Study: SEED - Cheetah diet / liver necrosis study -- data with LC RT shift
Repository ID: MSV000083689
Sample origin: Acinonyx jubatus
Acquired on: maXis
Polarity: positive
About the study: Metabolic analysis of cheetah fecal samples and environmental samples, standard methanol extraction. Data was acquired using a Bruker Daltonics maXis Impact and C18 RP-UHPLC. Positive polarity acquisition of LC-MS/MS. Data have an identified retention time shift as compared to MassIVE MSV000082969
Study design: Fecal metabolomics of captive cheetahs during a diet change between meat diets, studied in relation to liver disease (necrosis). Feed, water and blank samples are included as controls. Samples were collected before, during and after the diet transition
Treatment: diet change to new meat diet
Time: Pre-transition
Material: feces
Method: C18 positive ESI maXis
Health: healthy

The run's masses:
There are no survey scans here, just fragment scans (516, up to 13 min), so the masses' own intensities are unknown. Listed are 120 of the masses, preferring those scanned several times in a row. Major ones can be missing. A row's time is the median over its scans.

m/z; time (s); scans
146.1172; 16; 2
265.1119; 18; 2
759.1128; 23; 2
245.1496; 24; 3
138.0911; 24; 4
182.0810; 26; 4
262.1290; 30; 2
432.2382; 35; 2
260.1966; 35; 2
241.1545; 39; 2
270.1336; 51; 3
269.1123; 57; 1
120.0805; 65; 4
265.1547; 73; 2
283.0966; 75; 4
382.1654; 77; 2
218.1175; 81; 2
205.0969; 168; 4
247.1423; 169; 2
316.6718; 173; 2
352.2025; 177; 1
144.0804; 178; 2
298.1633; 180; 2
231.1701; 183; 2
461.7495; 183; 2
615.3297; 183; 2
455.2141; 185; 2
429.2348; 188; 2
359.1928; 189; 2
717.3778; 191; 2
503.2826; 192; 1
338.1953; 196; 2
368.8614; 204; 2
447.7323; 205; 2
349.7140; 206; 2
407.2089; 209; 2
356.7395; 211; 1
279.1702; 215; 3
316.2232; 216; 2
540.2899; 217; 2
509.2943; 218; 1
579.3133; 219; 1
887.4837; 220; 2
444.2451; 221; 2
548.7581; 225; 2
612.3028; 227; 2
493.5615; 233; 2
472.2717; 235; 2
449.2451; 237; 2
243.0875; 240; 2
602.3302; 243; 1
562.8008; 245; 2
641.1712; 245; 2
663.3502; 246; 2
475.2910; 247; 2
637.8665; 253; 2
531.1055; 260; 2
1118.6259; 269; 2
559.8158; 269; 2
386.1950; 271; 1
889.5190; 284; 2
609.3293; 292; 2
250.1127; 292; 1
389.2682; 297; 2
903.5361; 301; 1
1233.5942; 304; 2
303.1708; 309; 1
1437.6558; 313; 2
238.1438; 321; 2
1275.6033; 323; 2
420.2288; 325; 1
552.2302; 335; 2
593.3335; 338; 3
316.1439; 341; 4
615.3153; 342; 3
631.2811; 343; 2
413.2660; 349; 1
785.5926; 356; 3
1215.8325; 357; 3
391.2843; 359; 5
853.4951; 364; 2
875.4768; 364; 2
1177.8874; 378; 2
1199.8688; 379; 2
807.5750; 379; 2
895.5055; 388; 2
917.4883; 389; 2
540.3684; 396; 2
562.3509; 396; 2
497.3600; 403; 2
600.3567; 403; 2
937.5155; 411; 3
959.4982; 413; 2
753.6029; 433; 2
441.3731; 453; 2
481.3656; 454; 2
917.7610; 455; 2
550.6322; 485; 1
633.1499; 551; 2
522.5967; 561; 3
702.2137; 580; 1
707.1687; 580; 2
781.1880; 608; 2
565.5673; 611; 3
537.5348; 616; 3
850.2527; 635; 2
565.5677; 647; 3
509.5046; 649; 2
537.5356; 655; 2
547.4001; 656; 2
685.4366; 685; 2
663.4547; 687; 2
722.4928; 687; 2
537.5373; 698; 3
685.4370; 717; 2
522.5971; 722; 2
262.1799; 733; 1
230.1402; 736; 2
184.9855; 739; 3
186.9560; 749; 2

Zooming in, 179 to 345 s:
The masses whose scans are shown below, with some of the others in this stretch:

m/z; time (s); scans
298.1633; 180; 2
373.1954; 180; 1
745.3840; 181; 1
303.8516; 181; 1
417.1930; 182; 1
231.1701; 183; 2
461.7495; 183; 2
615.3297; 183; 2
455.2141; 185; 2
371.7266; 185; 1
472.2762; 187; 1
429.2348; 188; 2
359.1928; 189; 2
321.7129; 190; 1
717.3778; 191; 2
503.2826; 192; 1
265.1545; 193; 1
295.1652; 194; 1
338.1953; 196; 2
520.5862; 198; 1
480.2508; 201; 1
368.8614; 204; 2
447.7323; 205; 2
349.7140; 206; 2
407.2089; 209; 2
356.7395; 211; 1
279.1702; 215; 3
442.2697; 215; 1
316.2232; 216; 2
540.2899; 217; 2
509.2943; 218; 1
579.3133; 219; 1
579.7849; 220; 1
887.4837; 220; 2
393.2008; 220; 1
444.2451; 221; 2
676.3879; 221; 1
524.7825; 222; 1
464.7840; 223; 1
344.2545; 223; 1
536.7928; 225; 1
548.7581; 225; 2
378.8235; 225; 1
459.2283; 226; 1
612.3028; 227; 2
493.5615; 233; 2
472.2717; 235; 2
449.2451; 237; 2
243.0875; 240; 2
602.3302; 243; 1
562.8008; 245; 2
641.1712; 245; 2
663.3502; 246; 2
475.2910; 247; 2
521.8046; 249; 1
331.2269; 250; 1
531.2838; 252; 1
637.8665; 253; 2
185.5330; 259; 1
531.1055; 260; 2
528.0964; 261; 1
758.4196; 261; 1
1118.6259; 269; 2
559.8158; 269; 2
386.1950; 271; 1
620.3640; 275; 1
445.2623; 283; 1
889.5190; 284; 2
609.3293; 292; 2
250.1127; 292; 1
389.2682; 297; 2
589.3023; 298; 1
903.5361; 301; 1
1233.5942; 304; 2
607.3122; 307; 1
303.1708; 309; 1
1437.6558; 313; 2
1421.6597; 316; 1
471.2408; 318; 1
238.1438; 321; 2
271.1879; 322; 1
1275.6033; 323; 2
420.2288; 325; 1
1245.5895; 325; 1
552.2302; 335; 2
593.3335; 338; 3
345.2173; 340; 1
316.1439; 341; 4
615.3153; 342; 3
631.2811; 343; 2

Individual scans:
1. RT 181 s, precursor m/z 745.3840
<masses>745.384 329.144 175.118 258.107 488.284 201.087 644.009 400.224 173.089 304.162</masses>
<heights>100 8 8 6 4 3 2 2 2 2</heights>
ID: Unknown.

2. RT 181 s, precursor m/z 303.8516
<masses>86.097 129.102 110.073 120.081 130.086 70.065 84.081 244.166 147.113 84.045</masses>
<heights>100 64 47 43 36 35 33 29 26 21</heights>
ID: By mass alone: 86.097 C5H12N+, 84.081 C5H10N+, 84.045 C4H6NO+, 70.065 C4H8N+.

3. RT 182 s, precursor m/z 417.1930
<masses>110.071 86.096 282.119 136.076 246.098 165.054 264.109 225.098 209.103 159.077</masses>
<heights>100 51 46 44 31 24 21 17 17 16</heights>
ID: By mass alone: 136.076 C8H10NO+, 110.071 C5H8N3+, 86.096 C5H12N+.

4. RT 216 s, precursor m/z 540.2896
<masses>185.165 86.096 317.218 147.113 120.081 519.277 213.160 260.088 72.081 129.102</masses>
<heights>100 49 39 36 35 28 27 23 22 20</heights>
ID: By mass alone: 147.113 C6H15N2O2+, 129.102 C6H13N2O+, 120.081 C8H10N+, 86.096 C5H12N+, 72.081 C4H10N+.

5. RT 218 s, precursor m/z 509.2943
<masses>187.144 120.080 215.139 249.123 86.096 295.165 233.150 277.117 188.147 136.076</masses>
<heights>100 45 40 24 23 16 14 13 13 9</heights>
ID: C25H41N4O7+; most likely C25H40N4O7 as [M+H]+. No structure assigned. (p = 0.88).
Peak formulas, by exact mass: 295.165 C15H23N2O4+; 277.117 C14H17N2O4+; 249.123 C13H17N2O3+; 233.150 C10H21N2O4+; 215.139 C10H19N2O3+; 187.144 C9H19N2O2+; 136.076 C8H10NO+; 120.080 C8H10N+; 86.096 C5H12N+

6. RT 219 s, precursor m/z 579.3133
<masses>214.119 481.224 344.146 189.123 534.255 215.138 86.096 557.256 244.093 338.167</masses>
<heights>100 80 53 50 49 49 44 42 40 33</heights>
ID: Mass differences fit C2H7N to 534.255. By mass alone: 86.096 C5H12N+.

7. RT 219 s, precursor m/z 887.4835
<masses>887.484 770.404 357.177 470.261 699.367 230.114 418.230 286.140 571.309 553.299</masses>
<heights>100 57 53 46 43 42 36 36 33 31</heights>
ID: Best ion formula, uncertain: C38H67N10O14+. (p = 0.69)

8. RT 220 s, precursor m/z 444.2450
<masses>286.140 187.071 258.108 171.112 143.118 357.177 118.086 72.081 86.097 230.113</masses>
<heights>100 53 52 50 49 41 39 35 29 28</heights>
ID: By mass alone: 143.118 C7H15N2O+, 118.086 C5H12NO2+, 86.097 C5H12N+, 72.081 C4H10N+.

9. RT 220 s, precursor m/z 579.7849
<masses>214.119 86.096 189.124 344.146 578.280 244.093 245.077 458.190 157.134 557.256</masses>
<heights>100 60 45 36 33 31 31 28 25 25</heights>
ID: By mass alone: 157.134 C8H17N2O+, 86.096 C5H12N+.

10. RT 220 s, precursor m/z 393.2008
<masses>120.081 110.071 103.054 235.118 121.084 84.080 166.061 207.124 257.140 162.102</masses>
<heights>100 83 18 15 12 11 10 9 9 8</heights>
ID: By mass alone: 162.102 C9H12N3+, 120.081 C8H10N+, 110.071 C5H8N3+, 103.054 C8H7+, 84.080 C5H10N+. Tentative formulas, best first: C19H26N6NaO2+, score 0.44.

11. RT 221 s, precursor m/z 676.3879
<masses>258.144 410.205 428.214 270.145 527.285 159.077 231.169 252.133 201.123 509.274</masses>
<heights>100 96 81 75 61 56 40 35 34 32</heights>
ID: Best ion formula, uncertain: C29H54N7O11+. (p = 0.69).
Peak formulas, by exact mass: 428.214 C18H30N5O7+; 410.205 C20H30N2O7+•; 258.144 C11H20N3O4+; 252.133 C12H18N3O3+; 231.169 C11H23N2O3+; 201.123 C9H17N2O3+; 159.077 C6H11N2O3+

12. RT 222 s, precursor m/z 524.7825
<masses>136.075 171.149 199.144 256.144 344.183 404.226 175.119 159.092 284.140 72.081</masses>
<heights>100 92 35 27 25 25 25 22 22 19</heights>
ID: By mass alone: 171.149 C9H19N2O+, 159.092 C10H11N2+, 136.075 C8H10NO+, 72.081 C4H10N+.

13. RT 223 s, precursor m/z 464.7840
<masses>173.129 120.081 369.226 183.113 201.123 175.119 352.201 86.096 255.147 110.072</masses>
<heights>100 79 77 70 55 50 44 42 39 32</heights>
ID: By mass alone: 120.081 C8H10N+, 86.096 C5H12N+.

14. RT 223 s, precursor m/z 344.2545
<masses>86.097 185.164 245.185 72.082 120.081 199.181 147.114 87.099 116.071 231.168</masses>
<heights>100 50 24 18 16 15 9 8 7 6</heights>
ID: C17H34N3O4+; most likely C17H33N3O4 as [M+H]+. No structure assigned. A better scan would help confirm this. (p = 0.92).
Peak formulas, by exact mass: 245.185 C12H25N2O3+; 185.164 C10H21N2O+; 120.081 C8H10N+; 116.071 C5H10NO2+; 86.097 C5H12N+; 72.082 C4H10N+

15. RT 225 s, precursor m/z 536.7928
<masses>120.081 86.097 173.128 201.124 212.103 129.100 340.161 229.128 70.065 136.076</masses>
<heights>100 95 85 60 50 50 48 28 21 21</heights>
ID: By mass alone: 173.128 C8H17N2O2+, 136.076 C8H10NO+, 120.081 C8H10N+, 86.097 C5H12N+, 70.065 C4H8N+.

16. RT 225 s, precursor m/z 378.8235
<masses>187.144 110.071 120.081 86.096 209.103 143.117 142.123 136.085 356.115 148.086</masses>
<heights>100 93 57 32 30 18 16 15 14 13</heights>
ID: By mass alone: 148.086 C8H10N3+, 142.123 C8H16NO+, 120.081 C8H10N+, 86.096 C5H12N+.

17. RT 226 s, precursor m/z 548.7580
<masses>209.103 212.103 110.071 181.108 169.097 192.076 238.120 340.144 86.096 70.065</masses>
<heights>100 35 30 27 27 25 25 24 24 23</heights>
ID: By mass alone: 169.097 C8H13N2O2+, 110.071 C5H8N3+, 86.096 C5H12N+, 70.065 C4H8N+.

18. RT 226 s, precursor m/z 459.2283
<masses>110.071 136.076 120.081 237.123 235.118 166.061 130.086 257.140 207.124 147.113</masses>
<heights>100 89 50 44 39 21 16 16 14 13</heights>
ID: By mass alone: 147.113 C6H15N2O2+, 136.076 C8H10NO+, 130.086 C6H12NO2+, 120.081 C8H10N+, 110.071 C5H8N3+.

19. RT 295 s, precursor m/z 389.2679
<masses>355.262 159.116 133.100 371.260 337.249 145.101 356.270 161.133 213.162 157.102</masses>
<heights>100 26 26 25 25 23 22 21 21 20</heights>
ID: The ion is C24H37O4+.

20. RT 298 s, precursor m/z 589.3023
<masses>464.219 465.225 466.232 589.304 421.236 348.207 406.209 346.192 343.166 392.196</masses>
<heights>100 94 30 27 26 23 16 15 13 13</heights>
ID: C33H41N4O6+; most likely C33H40N4O6 as [M+H]+. No structure assigned. (p = 0.87).
Peak formulas, by exact mass: 589.304 precursor; 466.232 C26H32N3O5+; 421.236 C27H33O4+; 406.209 C21H30N2O6+•; 392.196 C23H26N3O3+; 348.207 C22H26N3O+; 346.192 C24H26O2+•; 343.166 C19H23N2O4+
Possible structures for C33H40N4O6 [M+H]+ (probability): CC=C1C(=CC2=NC(=Cc3[nH]c(CC4NC(=O)C(CC)=C4C)c(C)c3CCC(=O)O)C(CCC(=O)O)=C2C)NC(=O)C1C (in silico): 0.13; other: 0.87

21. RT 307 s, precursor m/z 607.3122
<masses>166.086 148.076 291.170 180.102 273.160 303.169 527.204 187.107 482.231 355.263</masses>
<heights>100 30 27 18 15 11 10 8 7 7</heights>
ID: C33H43N4O7+; most likely C33H42N4O7 as [M+H]+. No structure assigned. (p = 0.70).
Peak formulas, by exact mass: 482.231 C31H32NO4+; 355.263 C24H35O2+; 303.169 C17H23N2O3+; 291.170 C16H23N2O3+; 273.160 C16H21N2O2+; 187.107 C8H15N2O3+; 180.102 C10H14NO2+; 166.086 C9H12NO2+; 148.076 C9H10NO+

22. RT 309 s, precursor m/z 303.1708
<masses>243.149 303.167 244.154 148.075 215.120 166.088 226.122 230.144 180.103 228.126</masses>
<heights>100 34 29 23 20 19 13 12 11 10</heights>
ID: Tentatively CCC1=C(C)C(=O)NC1=Cc1[nH]c(C)c(CCC(=O)O)c1C or a related isomer (C17H22N2O3, [M+H]+). A better scan would help confirm this. (p = 0.51).
Peak formulas, by exact mass: 303.167 precursor; 243.149 C15H19N2O+; 226.122 C15H16NO+; 148.075 C9H10NO+
Possible structures for C17H22N2O3 [M+H]+ (probability): CCC1=C(C)C(=O)NC1=Cc1[nH]c(C)c(CCC(=O)O)c1C: 0.26; CCC1=C(CC)C(=Cc2[nH]cc(CCC(=O)O)c2C)NC1=O: 0.04; CCC1=C(C)C(=O)NC1=Cc1cc(C)c(CCCC(=O)O)[nH]1: 0.04; other: 0.66

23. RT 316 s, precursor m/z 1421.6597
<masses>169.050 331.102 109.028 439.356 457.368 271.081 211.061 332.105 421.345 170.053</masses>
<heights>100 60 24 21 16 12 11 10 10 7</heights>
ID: By mass alone: 109.028 C6H5O2+.

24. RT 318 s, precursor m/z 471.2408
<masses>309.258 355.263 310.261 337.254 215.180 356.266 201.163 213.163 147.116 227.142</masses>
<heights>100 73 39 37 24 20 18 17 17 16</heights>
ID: C24H39O7S+; most likely C24H38O7S as [M+H]+. No structure assigned. (p = 0.85).
Peak formulas, by exact mass: 337.254 C21H37OS+; 309.258 C23H33+; 227.142 C16H19O+; 215.180 C16H23+; 213.163 C16H21+; 201.163 C15H21+; 147.116 C11H15+
Possible structures for C24H38O7S [M+H]+ (probability): CC(CCC(=O)O)C1CCC2C3CCC4CC(OS(=O)(=O)O)CCC4(C)C3CC(=O)C12C (in silico): 0.13; other: 0.87

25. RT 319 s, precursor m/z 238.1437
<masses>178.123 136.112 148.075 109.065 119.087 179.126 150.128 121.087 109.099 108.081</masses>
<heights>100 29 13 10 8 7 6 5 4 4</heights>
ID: C13H20NO3+; most likely C13H19NO3 as [M+H]+. No structure assigned. (p = 0.85).
Peak formulas, by exact mass: 178.123 C11H16NO+; 150.128 C10H16N+; 148.075 C9H10NO+; 136.112 C9H14N+; 109.065 C7H9O+; 108.081 C7H10N+

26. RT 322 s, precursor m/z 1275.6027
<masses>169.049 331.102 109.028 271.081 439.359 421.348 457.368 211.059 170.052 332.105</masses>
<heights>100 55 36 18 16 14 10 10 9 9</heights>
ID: Likely Soyasaponin Af, CC(=O)OCC1OC(OC2C(O)COC(OC3C(O)C(C)(C)CC4C5=CCC6C7(C)CCC(OC8OC(C(=O)O)C(O)C(O)C8OC8OC(CO)C(O)C(O)C8O)C(C)(CO)C7CCC6(C)C5(C)CCC43C)C2O)C(OC(C)=O)C(OC(C)=O)C1OC(C)=O or a close isomer (C61H94O28, [M+H]+). (p = 0.78).
Peak formulas, by exact mass: 457.368 C30H49O3+; 331.102 C14H19O9+; 271.081 C12H15O7+; 211.059 C10H11O5+; 169.049 C8H9O4+; 109.028 C6H5O2+

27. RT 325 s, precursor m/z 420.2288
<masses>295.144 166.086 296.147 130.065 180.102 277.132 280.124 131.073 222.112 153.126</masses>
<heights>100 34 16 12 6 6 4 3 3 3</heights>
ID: Best ion formula, uncertain: C25H30N3O3+. (p = 0.61).
Peak formulas, by exact mass: 295.144 C18H19N2O2+; 277.132 C18H17N2O+; 180.102 C10H14NO2+; 166.086 C9H12NO2+; 130.065 C9H8N+

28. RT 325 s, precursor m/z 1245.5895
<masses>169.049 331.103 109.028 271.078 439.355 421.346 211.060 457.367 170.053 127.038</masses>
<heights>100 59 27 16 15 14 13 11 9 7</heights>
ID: Tentatively Soyasaponin Ah, CC(=O)OCC1OC(OC2C(O)COC(OC3C(O)C(C)(C)CC4C5=CCC6C7(C)CCC(OC8OC(C(=O)O)C(O)C(O)C8OC8OCC(O)C(O)C8O)C(C)(CO)C7CCC6(C)C5(C)CCC43C)C2O)C(OC(C)=O)C(OC(C)=O)C1OC(C)=O or a related isomer (C60H92O27, [M+H]+). (p = 0.69).
Peak formulas, by exact mass: 457.367 C30H49O3+; 439.355 C30H47O2+; 421.346 C30H45O+; 331.103 C14H19O9+; 211.060 C10H11O5+; 169.049 C8H9O4+; 127.038 C6H7O3+; 109.028 C6H5O2+

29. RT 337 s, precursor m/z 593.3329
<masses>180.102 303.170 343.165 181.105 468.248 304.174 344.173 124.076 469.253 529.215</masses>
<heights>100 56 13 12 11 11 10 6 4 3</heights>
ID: [M+H]+ of C33H44N4O6; best candidate, uncertain: Urobilinogen, CCC1=C(C)C(Cc2[nH]c(Cc3[nH]c(CC4NC(=O)C(C)=C4CC)c(C)c3CCC(=O)O)c(CCC(=O)O)c2C)NC1=O. (p = 0.65).
Peak formulas, by exact mass: 468.248 C26H34N3O5+; 344.173 C19H24N2O4+•; 343.165 C19H23N2O4+; 303.170 C17H23N2O3+; 180.102 C10H14NO2+; 124.076 C7H10NO+
Possible structures for C33H44N4O6 [M+H]+ (probability): Urobilinogen, CCC1=C(C)C(Cc2[nH]c(Cc3[nH]c(CC4NC(=O)C(C)=C4CC)c(C)c3CCC(=O)O)c(CCC(=O)O)c2C)NC1=O: 0.65; CCC1=C(C)C(Cc2[nH]c(Cc3[nH]c(CC4NC(=O)C(CC)=C4C)c(C)c3CCC(=O)O)c(CCC(=O)O)c2C)NC1=O: 0.06; other: 0.29

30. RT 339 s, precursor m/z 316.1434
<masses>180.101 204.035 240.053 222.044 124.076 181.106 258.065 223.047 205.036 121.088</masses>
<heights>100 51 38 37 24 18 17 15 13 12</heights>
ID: Probably not a sample metabolite as such: calcium adduct ion, CaC13H26NO5+. (p = 0.51)

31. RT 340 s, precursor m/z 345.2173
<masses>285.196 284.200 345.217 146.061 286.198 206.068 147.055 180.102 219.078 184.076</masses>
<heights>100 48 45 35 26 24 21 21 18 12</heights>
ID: C20H29N2O3+; most likely C20H28N2O3 as [M+H]+. No structure assigned. A better scan would help confirm this. (p = 0.80).
Peak formulas, by exact mass: 345.217 precursor; 285.196 C18H25N2O+; 284.200 C19H26NO+; 206.068 C10H10N2O3+•; 184.076 C12H10NO+; 180.102 C10H14NO2+; 147.055 C8H7N2O+

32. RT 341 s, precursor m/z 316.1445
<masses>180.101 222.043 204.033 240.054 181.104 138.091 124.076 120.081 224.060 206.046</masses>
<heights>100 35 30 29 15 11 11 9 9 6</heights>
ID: Probably not a sample metabolite as such: calcium adduct ion, CaC13H26NO5+. (p = 0.51)

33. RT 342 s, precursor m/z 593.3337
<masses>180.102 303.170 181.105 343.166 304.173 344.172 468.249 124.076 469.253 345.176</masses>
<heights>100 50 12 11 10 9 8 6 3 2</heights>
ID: [M+H]+ of C33H44N4O6; best candidate, uncertain: Urobilinogen, CCC1=C(C)C(Cc2[nH]c(Cc3[nH]c(CC4NC(=O)C(C)=C4CC)c(C)c3CCC(=O)O)c(CCC(=O)O)c2C)NC1=O. (p = 0.65). Likely class: Tetrapyrroles and derivatives.
Peak formulas, by exact mass: 468.249 C26H34N3O5+; 343.166 C19H23N2O4+; 303.170 C17H23N2O3+; 180.102 C10H14NO2+; 124.076 C7H10NO+
Possible structures for C33H44N4O6 [M+H]+ (probability): Urobilinogen, CCC1=C(C)C(Cc2[nH]c(Cc3[nH]c(CC4NC(=O)C(C)=C4CC)c(C)c3CCC(=O)O)c(CCC(=O)O)c2C)NC1=O: 0.65; CCC1=C(C)C(Cc2[nH]c(Cc3[nH]c(CC4NC(=O)C(CC)=C4C)c(C)c3CCC(=O)O)c(CCC(=O)O)c2C)NC1=O: 0.06; other: 0.29

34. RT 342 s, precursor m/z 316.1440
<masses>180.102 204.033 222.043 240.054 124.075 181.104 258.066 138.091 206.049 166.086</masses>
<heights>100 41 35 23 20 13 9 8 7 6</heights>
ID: Probably not a sample metabolite as such: calcium adduct ion, CaC13H26NO5+. (p = 0.51)

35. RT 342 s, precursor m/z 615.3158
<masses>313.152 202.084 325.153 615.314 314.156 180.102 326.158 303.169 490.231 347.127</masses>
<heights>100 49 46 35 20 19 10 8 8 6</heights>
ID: Comes out with scan 29, and together they fit one molecule, C33H44N4O6, as [M+H]+ there and [M+Na]+ here. [M+Na]+ of C33H44N4O6; best candidate, uncertain: Urobilinogen, CCC1=C(C)C(Cc2[nH]c(Cc3[nH]c(CC4NC(=O)C(C)=C4CC)c(C)c3CCC(=O)O)c(CCC(=O)O)c2C)NC1=O. (p = 0.55).
Peak formulas, by exact mass: 615.314 precursor; 347.127 C22H19O4+; 313.152 C16H22N2NaO3+; 303.169 C17H23N2O3+; 202.084 C10H13NNaO2+; 180.102 C10H14NO2+
Possible structures for C33H44N4O6 [M+Na]+ (probability): Urobilinogen, CCC1=C(C)C(Cc2[nH]c(Cc3[nH]c(CC4NC(=O)C(C)=C4CC)c(C)c3CCC(=O)O)c(CCC(=O)O)c2C)NC1=O: 0.55; CCC1=C(C)C(Cc2[nH]c(Cc3[nH]c(CC4NC(=O)C(CC)=C4C)c(C)c3CCC(=O)O)c(CCC(=O)O)c2C)NC1=O: 0.16; other: 0.29

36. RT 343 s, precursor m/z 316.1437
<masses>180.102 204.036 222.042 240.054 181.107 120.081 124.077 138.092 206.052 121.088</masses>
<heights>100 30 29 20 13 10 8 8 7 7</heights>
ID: Probably not a sample metabolite as such: calcium adduct ion, CaC13H26NO5+. (p = 0.51)

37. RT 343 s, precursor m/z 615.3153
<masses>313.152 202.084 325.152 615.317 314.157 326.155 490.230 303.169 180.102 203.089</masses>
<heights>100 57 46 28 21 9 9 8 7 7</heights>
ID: Elutes with scan 29, and together they fit one molecule, C33H44N4O6, as [M+H]+ there and [M+Na]+ here. Likely Urobilinogen, CCC1=C(C)C(Cc2[nH]c(Cc3[nH]c(CC4NC(=O)C(C)=C4CC)c(C)c3CCC(=O)O)c(CCC(=O)O)c2C)NC1=O (C33H44N4O6, [M+Na]+). (p = 0.71). Likely class: Tetrapyrroles and derivatives.
Peak formulas, by exact mass: 615.317 precursor; 490.230 C26H33N3NaO5+; 325.152 C17H22N2NaO3+; 313.152 C16H22N2NaO3+; 303.169 C17H23N2O3+; 202.084 C10H13NNaO2+; 180.102 C10H14NO2+
Possible structures for C33H44N4O6 [M+Na]+ (probability): Urobilinogen, CCC1=C(C)C(Cc2[nH]c(Cc3[nH]c(CC4NC(=O)C(C)=C4CC)c(C)c3CCC(=O)O)c(CCC(=O)O)c2C)NC1=O: 0.71; CCC1=C(C)C(Cc2[nH]c(Cc3[nH]c(CC4NC(=O)C(CC)=C4C)c(C)c3CCC(=O)O)c(CCC(=O)O)c2C)NC1=O: 0.08; other: 0.21

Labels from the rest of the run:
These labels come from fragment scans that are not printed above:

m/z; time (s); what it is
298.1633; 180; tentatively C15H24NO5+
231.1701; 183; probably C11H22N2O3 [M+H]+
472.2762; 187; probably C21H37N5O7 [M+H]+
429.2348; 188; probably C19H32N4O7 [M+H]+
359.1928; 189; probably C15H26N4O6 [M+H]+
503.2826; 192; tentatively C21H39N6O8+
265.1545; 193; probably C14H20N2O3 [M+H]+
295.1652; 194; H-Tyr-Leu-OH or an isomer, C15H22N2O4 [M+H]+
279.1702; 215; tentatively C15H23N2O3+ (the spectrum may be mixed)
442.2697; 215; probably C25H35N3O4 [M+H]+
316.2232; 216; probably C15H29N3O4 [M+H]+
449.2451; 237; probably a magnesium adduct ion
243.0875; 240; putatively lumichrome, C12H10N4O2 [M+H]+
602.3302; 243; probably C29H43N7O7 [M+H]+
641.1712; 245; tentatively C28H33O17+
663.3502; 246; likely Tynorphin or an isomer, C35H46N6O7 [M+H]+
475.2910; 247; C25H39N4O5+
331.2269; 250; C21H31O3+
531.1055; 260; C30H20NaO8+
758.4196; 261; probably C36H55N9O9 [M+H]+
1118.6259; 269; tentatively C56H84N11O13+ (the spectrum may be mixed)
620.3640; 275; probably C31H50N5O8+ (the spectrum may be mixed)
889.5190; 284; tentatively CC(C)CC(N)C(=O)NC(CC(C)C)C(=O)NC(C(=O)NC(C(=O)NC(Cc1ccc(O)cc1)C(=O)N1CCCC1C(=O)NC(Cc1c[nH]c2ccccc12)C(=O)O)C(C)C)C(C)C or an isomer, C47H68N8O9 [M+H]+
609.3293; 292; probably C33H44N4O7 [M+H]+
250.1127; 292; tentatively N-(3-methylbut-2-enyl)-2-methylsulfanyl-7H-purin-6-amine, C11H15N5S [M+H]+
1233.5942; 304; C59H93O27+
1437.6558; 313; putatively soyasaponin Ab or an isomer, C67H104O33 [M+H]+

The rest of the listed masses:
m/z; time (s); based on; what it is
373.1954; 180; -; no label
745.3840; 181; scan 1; no label
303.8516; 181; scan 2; no label
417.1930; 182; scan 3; no label
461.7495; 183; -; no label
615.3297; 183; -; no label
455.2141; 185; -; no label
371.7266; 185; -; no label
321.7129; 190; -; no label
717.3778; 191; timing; probably [2M+H]+ of the molecule that gives 359.1928 (C15H26N4O6)
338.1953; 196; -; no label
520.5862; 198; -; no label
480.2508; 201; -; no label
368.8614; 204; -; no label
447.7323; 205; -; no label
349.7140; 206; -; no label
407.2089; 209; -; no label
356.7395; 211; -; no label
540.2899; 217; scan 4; no label
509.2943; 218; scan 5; probably C25H40N4O7 [M+H]+
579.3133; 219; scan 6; no label
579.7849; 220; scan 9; no label
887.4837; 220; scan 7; tentatively C38H67N10O14+
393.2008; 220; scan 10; no label
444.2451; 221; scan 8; no label
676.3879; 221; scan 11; tentatively C29H54N7O11+
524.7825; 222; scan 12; no label
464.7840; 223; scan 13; no label
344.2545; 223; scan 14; probably C17H33N3O4 [M+H]+
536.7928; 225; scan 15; no label
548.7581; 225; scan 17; no label
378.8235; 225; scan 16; no label
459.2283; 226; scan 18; no label
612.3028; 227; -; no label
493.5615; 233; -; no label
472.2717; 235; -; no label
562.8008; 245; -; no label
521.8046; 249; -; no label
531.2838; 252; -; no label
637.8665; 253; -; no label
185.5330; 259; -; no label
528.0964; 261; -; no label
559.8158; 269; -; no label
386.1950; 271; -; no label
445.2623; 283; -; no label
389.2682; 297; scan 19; probably C24H37O4+
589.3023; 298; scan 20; probably C33H40N4O6 [M+H]+
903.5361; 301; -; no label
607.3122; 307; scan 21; probably C33H42N4O7 [M+H]+
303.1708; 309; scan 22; tentatively CCC1=C(C)C(=O)NC1=Cc1[nH]c(C)c(CCC(=O)O)c1C or an isomer, C17H22N2O3 [M+H]+
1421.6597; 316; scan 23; no label
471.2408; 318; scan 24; probably C24H38O7S [M+H]+
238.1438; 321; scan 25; probably C13H19NO3 [M+H]+
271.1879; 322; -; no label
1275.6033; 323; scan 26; likely Soyasaponin Af or an isomer, C61H94O28 [M+H]+
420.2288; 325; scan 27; tentatively C25H30N3O3+
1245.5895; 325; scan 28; tentatively Soyasaponin Ah or an isomer, C60H92O27 [M+H]+
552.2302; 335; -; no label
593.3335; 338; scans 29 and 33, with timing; probably [M+H]+ of the molecule that gives 615.3153 (likely Urobilinogen)
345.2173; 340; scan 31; probably C20H28N2O3 [M+H]+
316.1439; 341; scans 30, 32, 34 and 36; probably a calcium adduct ion
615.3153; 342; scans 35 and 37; likely Urobilinogen, C33H44N4O6 [M+Na]+
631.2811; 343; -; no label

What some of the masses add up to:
- At 189 s, 2 masses probably come from one molecule, C15H26N4O6: 359.1928 [M+H]+ and 717.3778 [2M+H]+.
- At 342 s, 2 masses probably come from one molecule, likely Urobilinogen (C33H44N4O6): 615.3153 [M+Na]+ and 593.3335 [M+H]+.